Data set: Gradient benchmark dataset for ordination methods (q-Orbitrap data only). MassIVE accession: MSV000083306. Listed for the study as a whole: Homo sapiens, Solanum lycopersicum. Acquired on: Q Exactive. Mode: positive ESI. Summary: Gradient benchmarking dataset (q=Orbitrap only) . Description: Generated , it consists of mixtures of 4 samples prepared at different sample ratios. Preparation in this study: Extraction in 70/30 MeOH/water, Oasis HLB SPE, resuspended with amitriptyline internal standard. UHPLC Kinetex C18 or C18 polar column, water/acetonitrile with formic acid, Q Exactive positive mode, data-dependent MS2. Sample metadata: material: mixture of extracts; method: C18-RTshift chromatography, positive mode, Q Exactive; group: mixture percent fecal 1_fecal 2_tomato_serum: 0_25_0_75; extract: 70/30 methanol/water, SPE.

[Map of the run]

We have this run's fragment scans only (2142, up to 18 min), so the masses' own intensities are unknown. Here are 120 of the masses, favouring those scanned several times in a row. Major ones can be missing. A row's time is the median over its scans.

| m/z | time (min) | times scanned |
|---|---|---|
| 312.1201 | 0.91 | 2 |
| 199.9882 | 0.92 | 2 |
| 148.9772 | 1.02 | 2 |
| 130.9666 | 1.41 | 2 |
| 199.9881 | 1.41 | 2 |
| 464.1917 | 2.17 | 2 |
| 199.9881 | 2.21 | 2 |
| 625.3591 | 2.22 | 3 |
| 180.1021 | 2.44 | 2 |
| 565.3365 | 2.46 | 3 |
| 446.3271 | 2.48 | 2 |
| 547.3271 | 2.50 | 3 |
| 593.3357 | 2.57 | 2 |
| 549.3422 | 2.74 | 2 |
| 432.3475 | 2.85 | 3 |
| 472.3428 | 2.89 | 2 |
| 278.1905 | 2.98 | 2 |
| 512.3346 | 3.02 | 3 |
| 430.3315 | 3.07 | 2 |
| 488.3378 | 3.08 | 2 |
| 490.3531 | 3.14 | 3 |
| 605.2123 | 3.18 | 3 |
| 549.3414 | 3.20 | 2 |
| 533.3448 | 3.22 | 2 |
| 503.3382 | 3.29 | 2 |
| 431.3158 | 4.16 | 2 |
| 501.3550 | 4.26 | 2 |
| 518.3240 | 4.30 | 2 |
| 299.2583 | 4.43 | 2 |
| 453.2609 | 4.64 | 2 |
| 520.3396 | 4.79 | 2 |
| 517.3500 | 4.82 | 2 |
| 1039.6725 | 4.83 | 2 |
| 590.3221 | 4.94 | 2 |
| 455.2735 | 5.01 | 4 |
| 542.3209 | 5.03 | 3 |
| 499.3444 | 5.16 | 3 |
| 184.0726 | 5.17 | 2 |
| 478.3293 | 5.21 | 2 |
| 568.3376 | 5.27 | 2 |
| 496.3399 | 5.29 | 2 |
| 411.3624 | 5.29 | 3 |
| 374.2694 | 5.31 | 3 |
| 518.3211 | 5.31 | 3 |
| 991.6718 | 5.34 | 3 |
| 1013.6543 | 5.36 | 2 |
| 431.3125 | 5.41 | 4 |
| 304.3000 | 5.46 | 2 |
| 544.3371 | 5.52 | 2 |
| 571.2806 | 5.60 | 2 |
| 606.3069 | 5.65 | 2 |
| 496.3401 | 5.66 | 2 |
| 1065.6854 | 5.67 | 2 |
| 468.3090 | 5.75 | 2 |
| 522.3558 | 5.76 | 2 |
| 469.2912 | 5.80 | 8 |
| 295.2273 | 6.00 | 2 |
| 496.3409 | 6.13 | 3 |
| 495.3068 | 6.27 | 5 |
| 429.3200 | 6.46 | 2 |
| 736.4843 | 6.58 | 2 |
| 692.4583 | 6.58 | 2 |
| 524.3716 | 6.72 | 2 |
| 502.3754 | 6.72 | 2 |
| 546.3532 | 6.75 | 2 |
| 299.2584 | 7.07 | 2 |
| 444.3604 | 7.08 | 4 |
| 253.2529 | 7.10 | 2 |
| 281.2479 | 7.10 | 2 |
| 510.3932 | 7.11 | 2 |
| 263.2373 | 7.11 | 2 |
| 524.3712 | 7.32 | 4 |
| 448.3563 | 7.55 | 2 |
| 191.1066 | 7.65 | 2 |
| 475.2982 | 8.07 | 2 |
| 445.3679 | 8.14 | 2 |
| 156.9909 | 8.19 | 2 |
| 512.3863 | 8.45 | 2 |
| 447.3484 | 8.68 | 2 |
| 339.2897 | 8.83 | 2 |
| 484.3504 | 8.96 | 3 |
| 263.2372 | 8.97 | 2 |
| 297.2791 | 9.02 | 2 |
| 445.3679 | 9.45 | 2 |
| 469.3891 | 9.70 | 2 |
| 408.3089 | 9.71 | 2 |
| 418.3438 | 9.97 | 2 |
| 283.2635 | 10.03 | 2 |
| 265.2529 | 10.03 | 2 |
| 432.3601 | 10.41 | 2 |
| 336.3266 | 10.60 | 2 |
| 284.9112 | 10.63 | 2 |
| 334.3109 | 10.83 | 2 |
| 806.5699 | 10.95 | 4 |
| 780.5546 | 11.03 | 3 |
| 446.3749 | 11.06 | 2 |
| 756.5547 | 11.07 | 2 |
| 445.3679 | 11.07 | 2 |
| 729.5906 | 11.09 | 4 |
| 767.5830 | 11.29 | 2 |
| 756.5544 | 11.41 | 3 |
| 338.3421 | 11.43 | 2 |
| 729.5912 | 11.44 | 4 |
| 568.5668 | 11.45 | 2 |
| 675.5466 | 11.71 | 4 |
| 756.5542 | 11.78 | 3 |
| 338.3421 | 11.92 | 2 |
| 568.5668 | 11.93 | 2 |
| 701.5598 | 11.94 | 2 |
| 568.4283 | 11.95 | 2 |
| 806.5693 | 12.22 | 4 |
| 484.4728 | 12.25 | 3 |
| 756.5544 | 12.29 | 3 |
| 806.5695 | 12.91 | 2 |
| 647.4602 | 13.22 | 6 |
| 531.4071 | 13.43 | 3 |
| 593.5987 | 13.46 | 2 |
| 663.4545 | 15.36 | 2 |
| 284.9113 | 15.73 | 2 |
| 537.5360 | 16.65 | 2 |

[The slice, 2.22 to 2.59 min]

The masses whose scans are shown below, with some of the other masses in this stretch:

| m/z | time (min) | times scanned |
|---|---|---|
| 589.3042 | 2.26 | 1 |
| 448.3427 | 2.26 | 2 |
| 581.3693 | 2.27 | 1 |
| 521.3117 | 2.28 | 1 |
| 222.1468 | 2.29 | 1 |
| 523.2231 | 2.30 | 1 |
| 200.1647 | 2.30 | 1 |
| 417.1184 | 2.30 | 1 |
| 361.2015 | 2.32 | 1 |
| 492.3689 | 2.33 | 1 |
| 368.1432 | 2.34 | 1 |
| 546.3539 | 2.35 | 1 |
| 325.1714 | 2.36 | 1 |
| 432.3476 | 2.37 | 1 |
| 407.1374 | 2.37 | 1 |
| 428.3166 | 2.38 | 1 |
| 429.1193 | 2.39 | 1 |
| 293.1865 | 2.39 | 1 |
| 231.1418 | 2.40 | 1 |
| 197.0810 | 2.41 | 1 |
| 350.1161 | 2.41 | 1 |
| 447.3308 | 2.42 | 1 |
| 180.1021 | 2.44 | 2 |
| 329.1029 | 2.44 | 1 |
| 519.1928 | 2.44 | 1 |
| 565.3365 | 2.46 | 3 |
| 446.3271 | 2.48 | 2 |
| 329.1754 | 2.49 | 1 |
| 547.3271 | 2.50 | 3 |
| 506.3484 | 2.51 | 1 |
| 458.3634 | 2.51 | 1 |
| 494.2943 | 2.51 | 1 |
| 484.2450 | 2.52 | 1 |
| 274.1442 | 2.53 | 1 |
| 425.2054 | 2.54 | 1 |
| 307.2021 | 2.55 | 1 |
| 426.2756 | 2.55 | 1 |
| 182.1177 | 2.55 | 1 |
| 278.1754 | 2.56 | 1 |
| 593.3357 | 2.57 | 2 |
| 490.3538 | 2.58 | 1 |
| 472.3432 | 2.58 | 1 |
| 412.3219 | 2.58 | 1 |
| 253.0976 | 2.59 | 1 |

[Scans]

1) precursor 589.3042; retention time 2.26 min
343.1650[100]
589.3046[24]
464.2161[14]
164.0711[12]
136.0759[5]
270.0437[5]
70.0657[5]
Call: Tentatively C=CC1=C(C)C(CC2=NC(=Cc3[nH]c(CC4NC(=O)C(C)=C4CC)c(C)c3CCC(=O)O)C(CCC(=O)O)=C2C)NC1=O (C33H40N4O6, [M+H]+). Likely class: Tetrapyrroles and derivatives.
Peak assignments: 589.3046 C33H41N4O6+ precursor | 343.1650 C19H23N2O4+ | 164.0711 C9H10NO2+ | 136.0759 C8H10NO+ | 70.0657 C4H8N+
Possible structures for C33H40N4O6 [M+H]+ (probability): C=CC1=C(C)C(CC2=NC(=Cc3[nH]c(CC4NC(=O)C(C)=C4CC)c(C)c3CCC(=O)O)C(CCC(=O)O)=C2C)NC1=O (0.61) | other (0.39)

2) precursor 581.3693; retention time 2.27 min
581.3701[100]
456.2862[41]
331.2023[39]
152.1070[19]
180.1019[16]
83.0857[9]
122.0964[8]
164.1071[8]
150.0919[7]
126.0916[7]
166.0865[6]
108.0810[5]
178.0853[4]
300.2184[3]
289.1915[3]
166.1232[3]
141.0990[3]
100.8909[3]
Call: Tentative composition C33H49N4O5+.
Peak assignments: 581.3701 C33H49N4O5+ precursor | 456.2862 C26H38N3O4+ | 331.2023 C19H27N2O3+ | 289.1915 C17H25N2O2+ | 180.1019 C10H14NO2+ | 166.1232 C10H16NO+ | 166.0865 C9H12NO2+ | 164.1071 C10H14NO+ | 152.1070 C9H14NO+ | 150.0919 C9H12NO+ | 126.0916 C7H12NO+ | 122.0964 C8H12N+ | 108.0810 C7H10N+ | 83.0857 C6H11+

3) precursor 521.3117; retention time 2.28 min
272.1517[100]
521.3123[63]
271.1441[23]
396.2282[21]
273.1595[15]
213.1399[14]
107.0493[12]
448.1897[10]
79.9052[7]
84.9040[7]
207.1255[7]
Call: Formula candidates: C26H47N2NaO5P+ 0.37. Low-mass fragments fit 107.0493 C7H7O+.

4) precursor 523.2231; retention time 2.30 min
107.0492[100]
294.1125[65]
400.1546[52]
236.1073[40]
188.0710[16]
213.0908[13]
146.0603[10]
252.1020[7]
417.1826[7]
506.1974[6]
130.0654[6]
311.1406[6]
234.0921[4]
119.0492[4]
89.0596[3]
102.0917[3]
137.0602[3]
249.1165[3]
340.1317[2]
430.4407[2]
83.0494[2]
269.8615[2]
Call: Likely formula C32H30N2O5 ([M+H]+, ion C32H31N2O5+).
Peak assignments: 506.1974 C32H28NO5+ loss of NH3 | 417.1826 C25H25N2O4+ | 400.1546 C25H22NO4+ | 294.1125 C18H16NO3+ | 252.1020 C16H14NO2+ | 236.1073 C16H14NO+ | 213.0908 C14H13O2+ | 188.0710 C11H10NO2+ | 146.0603 C9H8NO+ | 130.0654 C9H8N+ | 107.0492 C7H7O+

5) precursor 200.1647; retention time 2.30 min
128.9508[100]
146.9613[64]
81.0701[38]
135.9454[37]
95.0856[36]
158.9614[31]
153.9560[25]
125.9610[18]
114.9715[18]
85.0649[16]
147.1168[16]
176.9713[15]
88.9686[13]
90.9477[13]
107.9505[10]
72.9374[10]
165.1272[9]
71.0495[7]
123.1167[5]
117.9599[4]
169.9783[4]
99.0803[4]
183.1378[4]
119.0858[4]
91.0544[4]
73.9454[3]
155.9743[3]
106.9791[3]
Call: Tentative composition C11H22NO2+. The call may need more than this one scan. Much of the strong signal is not assigned to this ion.

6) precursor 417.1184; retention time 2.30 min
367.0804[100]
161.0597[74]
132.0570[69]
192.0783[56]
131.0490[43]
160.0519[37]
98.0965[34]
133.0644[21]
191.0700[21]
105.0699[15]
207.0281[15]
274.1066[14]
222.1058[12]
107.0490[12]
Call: Tentatively Cleomiscosin C, COc1cc(C2Oc3c(OC)cc4ccc(=O)oc4c3OC2CO)cc(OC)c1O or a related isomer (C21H20O9, [M+H]+). Likely class: Coumarinolignans.
Peak assignments: 367.0804 C20H15O7+ | 207.0281 C10H7O5+ | 192.0783 C11H12O3+• | 191.0700 C11H11O3+ | 161.0597 C10H9O2+ | 160.0519 C10H8O2+• | 133.0644 C9H9O+ | 132.0570 C9H8O+• | 131.0490 C9H7O+ | 107.0490 C7H7O+ | 105.0699 C8H9+
Possible structures for C21H20O9 [M+H]+ (probability): Cleomiscosin C, COc1cc(C2Oc3c(OC)cc4ccc(=O)oc4c3OC2CO)cc(OC)c1O (0.43) | Clemiscosin D, COc1cc(C2Oc3c(c(OC)cc4ccc(=O)oc34)OC2CO)cc(OC)c1O (0.20) | COc1cc2ccc(=O)oc2c2c1OC(CO)C(c1ccc(O)c(OC)c1OC)O2 (0.03) | other (0.34)

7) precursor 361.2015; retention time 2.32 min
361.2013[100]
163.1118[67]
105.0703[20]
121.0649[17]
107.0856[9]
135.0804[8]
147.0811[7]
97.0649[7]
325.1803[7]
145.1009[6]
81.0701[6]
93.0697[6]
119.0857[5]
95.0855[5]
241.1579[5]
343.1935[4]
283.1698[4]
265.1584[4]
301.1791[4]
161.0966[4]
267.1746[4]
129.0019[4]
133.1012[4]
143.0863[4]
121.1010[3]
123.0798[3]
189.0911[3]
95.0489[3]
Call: Likely formula C21H28O5 ([M+H]+, ion C21H29O5+). Likely class: Steroids and steroid derivatives.
Peak assignments: 361.2013 C21H29O5+ precursor | 325.1803 C21H25O3+ loss of 2 H2O | 301.1791 C19H25O3+ loss of C2H4O2 | 283.1698 C19H23O2+ loss of C2H6O3 | 267.1746 C19H23O+ loss of C2H6O4 | 265.1584 C19H21O+ | 241.1579 C17H21O+ | 189.0911 C12H13O2+ | 163.1118 C11H15O+ | 161.0966 C11H13O+ | 147.0811 C10H11O+ | 145.1009 C11H13+ | 143.0863 C11H11+ | 135.0804 C9H11O+ | 133.1012 C10H13+ | 123.0798 C8H11O+ | 121.1010 C9H13+ | 121.0649 C8H9O+ | 119.0857 C9H11+ | 107.0856 C8H11+ | 105.0703 C8H9+ | 97.0649 C6H9O+ | 95.0855 C7H11+ | 95.0489 C6H7O+ | 93.0697 C7H9+ | 81.0701 C6H9+
Possible structures for C21H28O5 [M+H]+ (probability): Cortisone, CC12CCC(=O)C=C1CCC1C2C(=O)CC2(C)C1CCC2(O)C(=O)CO (0.27) | COC1(C(=O)CO)CCC2C3CCC4=CC(=O)CCC4(C)C3C(=O)CC21 (0.13) | CC12CCC(=O)C=C1CC(O)C1C2C(=O)CC2(C)C(C(=O)CO)CCC12 (0.09) | CC12CCC(=O)C=C1CCC1C2C(O)CC2(C)C1CC1OC12C(=O)CO (0.08) | other (0.43)

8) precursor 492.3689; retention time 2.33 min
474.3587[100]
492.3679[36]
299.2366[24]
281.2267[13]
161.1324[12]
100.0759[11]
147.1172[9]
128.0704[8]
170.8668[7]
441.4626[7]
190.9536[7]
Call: Likely formula C29H49NO5 ([M+H]+, ion C29H50NO5+). Likely class: Steroids and steroid derivatives.
Peak assignments: 492.3679 C29H50NO5+ precursor | 474.3587 C29H48NO4+ loss of H2O | 299.2366 C21H31O+ | 161.1324 C12H17+ | 147.1172 C11H15+ | 128.0704 C6H10NO2+ | 100.0759 C5H10NO+

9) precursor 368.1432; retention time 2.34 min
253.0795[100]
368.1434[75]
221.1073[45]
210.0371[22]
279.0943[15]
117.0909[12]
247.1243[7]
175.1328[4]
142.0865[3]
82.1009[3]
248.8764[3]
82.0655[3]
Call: Likely formula C20H21N3O2S ([M+H]+, ion C20H22N3O2S+). Likely class: Benzothiazepines.
Peak assignments: 368.1434 C20H22N3O2S+ precursor | 279.0943 C17H15N2S+ loss of C3H7NO2 | 253.0795 C15H13N2S+ | 221.1073 C15H13N2+ | 210.0371 C13H8NS+ | 117.0909 C6H13O2+
Possible structures for C20H21N3O2S [M+H]+ (probability): O=C(O)CCN1CCN(C2=Nc3ccccc3Sc3ccccc32)CC1 (0.36) | COC(=O)CN1CCN(C2=Nc3ccccc3Sc3ccccc32)CC1 (in silico) (0.14) | other (0.50)

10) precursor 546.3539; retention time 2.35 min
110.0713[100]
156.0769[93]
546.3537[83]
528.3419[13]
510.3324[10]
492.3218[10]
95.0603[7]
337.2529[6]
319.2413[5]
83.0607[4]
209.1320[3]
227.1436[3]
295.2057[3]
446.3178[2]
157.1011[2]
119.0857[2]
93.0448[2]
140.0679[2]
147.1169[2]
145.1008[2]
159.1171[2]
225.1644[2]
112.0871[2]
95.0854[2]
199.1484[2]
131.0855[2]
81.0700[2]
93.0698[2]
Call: Likely formula C30H47N3O6 ([M+H]+, ion C30H48N3O6+). Likely class: Steroids and steroid derivatives.
Peak assignments: 546.3537 C30H48N3O6+ precursor | 528.3419 C30H46N3O5+ loss of H2O | 510.3324 C30H44N3O4+ loss of 2 H2O | 492.3218 C30H42N3O3+ loss of 3 H2O | 337.2529 C24H33O+ | 319.2413 C24H31+ | 156.0769 C6H10N3O2+ | 110.0713 C5H8N3+ | 95.0603 C5H7N2+ | 83.0607 C4H7N2+
Possible structures for C30H47N3O6 [M+H]+ (probability): His-CA, CC(CCC(=O)NC(Cc1cnc[nH]1)C(=O)O)C1CCC2C3C(O)CC4CC(O)CCC4(C)C3CC(O)C12C (0.14) | His-bMCA, CC(CCC(=O)NC(Cc1cnc[nH]1)C(=O)O)C1CCC2C3C(O)C(O)C4CC(O)CCC4(C)C3CCC12C (in silico) (0.08) | other (0.78)

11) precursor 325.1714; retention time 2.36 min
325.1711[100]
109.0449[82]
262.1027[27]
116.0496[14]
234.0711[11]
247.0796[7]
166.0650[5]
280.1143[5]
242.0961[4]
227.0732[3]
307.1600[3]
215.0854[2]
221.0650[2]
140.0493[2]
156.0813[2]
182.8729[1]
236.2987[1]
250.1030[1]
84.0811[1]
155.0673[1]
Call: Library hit: Citalopram; C20H21FN2O; [M+H]+; CN(C)CCCC1(c2ccc(F)cc2)OCc2cc(C#N)ccc21. Class: Benzene and substituted derivatives.
Peak assignments: 325.1711 C20H22FN2O+ precursor | 307.1600 C20H20FN2+ loss of H2O | 280.1143 C18H15FNO+ loss of C2H7N | 262.1027 C18H13FN+ | 166.0650 C12H8N+ | 116.0496 C8H6N+ | 109.0449 C7H6F+ fluorobenzyl

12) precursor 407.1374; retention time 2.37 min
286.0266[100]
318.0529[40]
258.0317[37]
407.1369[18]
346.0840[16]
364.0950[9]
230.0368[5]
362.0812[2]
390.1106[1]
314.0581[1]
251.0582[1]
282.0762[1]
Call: Ion formula C20H24ClN2O5+; adduct and structure open.

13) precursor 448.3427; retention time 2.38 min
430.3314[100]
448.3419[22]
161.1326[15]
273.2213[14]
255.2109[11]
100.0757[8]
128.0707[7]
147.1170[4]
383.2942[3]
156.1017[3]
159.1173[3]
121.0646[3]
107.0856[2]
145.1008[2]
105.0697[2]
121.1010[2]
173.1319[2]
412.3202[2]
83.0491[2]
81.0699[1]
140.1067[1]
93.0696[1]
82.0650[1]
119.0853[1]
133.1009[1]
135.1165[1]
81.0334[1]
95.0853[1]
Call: Ion formula C27H46NO4+; adduct and structure open. Likely class: Steroids and steroid derivatives.
Peak assignments: 448.3419 C27H46NO4+ precursor | 430.3314 C27H44NO3+ loss of H2O | 273.2213 C19H29O+ | 255.2109 C19H27+ | 161.1326 C12H17+ | 128.0707 C6H10NO2+ | 100.0757 C5H10NO+

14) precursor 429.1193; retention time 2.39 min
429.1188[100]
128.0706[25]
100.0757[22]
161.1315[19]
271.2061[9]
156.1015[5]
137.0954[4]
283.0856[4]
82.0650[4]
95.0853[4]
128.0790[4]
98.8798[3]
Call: [M+Na]+ of C20H23ClN2O5, probably Amlodipine metabolite M9, CCOC(=O)c1c(COCCN)nc(C)c(C(=O)OC)c1-c1ccccc1Cl. Likely class: Pyridines and derivatives. This ion alone may not settle the call.
Peak assignments: 429.1188 C20H23ClN2NaO5+ precursor | 161.1315 C12H17+ | 156.1015 C8H14NO2+ | 137.0954 C9H13O+ | 128.0706 C6H10NO2+ | 100.0757 C5H10NO+ | 95.0853 C7H11+ | 82.0650 C5H8N+

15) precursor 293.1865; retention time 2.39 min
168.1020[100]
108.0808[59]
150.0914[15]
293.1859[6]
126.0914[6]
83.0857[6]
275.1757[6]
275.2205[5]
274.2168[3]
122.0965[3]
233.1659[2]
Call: Ion formula C16H25N2O3+; adduct and structure open.
Peak assignments: 293.1859 C16H25N2O3+ precursor | 275.1757 C16H23N2O2+ loss of H2O | 168.1020 C9H14NO2+ | 150.0914 C9H12NO+ | 126.0914 C7H12NO+ | 108.0808 C7H10N+ | 83.0857 C6H11+

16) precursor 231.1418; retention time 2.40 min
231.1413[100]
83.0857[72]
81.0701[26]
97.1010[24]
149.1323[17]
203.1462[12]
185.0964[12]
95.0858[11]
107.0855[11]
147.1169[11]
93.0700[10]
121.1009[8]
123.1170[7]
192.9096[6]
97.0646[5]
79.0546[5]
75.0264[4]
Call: Formula candidates: C12H23O2S+ 0.89. If C12H23O2S+: fragments: 203.1462 C11H23OS+, 149.1323 C11H17+, 147.1169 C11H15+, 123.1170 C9H15+, 121.1009 C9H13+, 107.0855 C8H11+, 97.1010 C7H13+, 97.0646 C6H9O+, 95.0858 C7H11+, 93.0700 C7H9+, 83.0857 C6H11+, 81.0701 C6H9+, 79.0546 C6H7+, 75.0264 C3H7S+. Mass differences fit CO to 203.1462.

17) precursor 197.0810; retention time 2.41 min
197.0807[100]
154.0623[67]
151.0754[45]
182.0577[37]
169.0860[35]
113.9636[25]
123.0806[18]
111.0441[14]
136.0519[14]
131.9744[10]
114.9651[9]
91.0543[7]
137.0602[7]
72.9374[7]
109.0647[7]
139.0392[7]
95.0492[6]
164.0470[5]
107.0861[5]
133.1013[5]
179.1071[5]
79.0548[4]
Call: Likely formula C10H12O4 ([M+H]+, ion C10H13O4+).
Peak assignments: 197.0807 C10H13O4+ precursor | 182.0577 C9H10O4+• | 169.0860 C9H13O3+ loss of CO | 154.0623 C8H10O3+• | 151.0754 C9H11O2+ loss of CH2O2 | 139.0392 C7H7O3+ loss of C3H6O | 137.0602 C8H9O2+ loss of C2H4O2 | 136.0519 C8H8O2+• | 123.0806 C8H11O+ loss of C2H2O3 | 111.0441 C6H7O2+ loss of C4H6O2 | 109.0647 C7H9O+ loss of C3H4O3 | 107.0861 C8H11+ loss of C2H2O4 | 95.0492 C6H7O+ | 91.0543 C7H7+ | 79.0548 C6H7+
Possible structures for C10H12O4 [M+H]+ (probability): 2,6-dimethoxy-3,5-dimethylcyclohexa-2,5-diene-1,4-dione, COC1=C(C)C(=O)C(C)=C(OC)C1=O (0.07) | Aurantiogliocladin, COC1=C(OC)C(=O)C(C)=C(C)C1=O (0.05) | 4,5-dimethoxy-3,6-dimethylcyclohexa-3,5-diene-1,2-dione, COC1=C(C)C(=O)C(=O)C(C)=C1OC (0.04) | other (0.84)

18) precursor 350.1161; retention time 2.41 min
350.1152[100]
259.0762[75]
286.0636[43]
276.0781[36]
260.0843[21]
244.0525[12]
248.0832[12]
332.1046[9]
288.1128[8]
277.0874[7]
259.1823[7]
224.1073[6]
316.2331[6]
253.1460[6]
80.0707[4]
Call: Formula candidates: C17H21NO5P+ 0.77; C18H21ClNO4+ 0.20. If right, neutral C17H20NO5P, [M+H]+. If C17H21NO5P+: assigned product ions: 332.1046 C17H19NO4P+, 286.0636 C15H13NO3P+, 276.0781 C14H15NO3P+, 224.1073 C15H14NO+. Mass differences fit H2O to 332.1046.

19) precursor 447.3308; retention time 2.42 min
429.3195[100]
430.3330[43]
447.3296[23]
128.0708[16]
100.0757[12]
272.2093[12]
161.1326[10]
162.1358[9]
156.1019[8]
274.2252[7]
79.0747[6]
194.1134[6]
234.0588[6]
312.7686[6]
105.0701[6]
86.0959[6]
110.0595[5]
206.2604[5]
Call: Mass differences fit H2O to 429.3195. Low-mass fragments fit 161.1326 C12H17+, 156.1019 C8H14NO2+, 128.0708 C6H10NO2+, 105.0701 C8H9+, 100.0757 C5H10NO+, 86.0959 C5H12N+.

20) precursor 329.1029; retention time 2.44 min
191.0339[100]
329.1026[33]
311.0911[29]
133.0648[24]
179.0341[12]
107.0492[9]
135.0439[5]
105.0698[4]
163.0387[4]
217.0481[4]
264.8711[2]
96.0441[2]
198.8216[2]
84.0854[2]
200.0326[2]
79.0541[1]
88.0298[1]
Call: Likely formula C18H16O6 ([M+H]+, ion C18H17O6+).
Peak assignments: 329.1026 C18H17O6+ precursor | 311.0911 C18H15O5+ loss of H2O | 191.0339 C10H7O4+ | 179.0341 C9H7O4+ | 163.0387 C9H7O3+ | 135.0439 C8H7O2+ | 133.0648 C9H9O+ | 107.0492 C7H7O+ | 105.0698 C8H9+

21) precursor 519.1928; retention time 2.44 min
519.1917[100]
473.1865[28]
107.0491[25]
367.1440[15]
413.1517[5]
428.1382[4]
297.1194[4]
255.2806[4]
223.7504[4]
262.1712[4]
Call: Formula candidates: C27H32N2NaO5S+ 0.11. Mass differences fit CH2O2 to 473.1865. Low-mass fragments fit 107.0491 C7H7O+.

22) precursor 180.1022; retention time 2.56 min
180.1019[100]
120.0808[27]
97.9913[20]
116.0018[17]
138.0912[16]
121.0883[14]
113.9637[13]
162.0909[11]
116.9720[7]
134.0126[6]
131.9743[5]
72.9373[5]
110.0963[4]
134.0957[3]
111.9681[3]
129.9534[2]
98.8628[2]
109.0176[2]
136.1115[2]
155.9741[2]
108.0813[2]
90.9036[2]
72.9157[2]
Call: Tentative composition C10H14NO2+.

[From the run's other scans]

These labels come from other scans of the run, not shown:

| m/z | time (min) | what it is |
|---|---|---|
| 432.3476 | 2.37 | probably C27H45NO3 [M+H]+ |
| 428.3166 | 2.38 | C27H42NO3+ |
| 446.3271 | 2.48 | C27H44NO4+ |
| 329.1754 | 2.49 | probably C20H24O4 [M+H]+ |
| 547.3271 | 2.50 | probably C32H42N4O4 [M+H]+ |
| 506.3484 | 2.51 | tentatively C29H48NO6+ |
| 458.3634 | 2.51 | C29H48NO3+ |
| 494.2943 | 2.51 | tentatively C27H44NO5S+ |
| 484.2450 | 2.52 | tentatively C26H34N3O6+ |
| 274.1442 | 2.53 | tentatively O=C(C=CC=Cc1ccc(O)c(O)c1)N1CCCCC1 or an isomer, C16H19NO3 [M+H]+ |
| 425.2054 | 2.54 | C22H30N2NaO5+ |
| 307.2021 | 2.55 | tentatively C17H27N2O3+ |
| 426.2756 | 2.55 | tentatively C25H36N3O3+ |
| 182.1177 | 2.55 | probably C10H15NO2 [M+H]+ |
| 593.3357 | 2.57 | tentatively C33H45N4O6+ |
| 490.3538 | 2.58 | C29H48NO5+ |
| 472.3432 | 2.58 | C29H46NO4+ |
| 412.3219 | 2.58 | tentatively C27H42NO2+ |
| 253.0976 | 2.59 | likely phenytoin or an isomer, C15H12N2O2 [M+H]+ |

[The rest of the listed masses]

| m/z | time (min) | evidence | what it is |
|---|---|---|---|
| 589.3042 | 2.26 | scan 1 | tentatively C=CC1=C(C)C(CC2=NC(=Cc3[nH]c(CC4NC(=O)C(C)=C4CC)c(C)c3CCC(=O)O)C(CCC(=O)O)=C2C)NC1=O, C33H40N4O6 [M+H]+ |
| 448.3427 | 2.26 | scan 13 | C27H46NO4+ |
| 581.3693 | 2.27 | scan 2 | tentatively C33H49N4O5+ |
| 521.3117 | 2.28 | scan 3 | no label |
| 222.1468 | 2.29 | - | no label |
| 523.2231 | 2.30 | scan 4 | probably C32H30N2O5 [M+H]+ |
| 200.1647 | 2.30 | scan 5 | tentatively C11H22NO2+ (the spectrum may be mixed) |
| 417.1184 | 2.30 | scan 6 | tentatively Cleomiscosin C or an isomer, C21H20O9 [M+H]+ |
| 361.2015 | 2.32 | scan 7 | probably C21H28O5 [M+H]+ |
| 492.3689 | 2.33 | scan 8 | probably C29H49NO5 [M+H]+ |
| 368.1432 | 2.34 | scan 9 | probably C20H21N3O2S [M+H]+ |
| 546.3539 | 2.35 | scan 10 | probably C30H47N3O6 [M+H]+ |
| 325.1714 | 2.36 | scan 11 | putatively Citalopram, C20H21FN2O [M+H]+ |
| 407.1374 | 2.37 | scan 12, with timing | probably [M+H]+ of the molecule that gives 429.1193 (likely Amlodipine metabolite M9) |
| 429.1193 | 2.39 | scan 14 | likely Amlodipine metabolite M9, C20H23ClN2O5 [M+Na]+ |
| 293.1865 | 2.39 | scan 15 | C16H25N2O3+ |
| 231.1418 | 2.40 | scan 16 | no label |
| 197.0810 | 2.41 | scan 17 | probably C10H12O4 [M+H]+ |
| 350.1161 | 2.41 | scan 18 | no label |
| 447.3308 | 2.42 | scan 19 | no label |
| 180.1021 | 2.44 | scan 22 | tentatively C10H14NO2+ |
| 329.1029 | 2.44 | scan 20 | probably C18H16O6 [M+H]+ |
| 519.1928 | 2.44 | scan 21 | no label |
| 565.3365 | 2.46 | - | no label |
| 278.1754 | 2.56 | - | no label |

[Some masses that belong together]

- At 2.39 min, 2 masses probably come from one molecule, likely Amlodipine metabolite M9 (C20H23ClN2O5): 429.1193 [M+Na]+ and 407.1374 [M+H]+.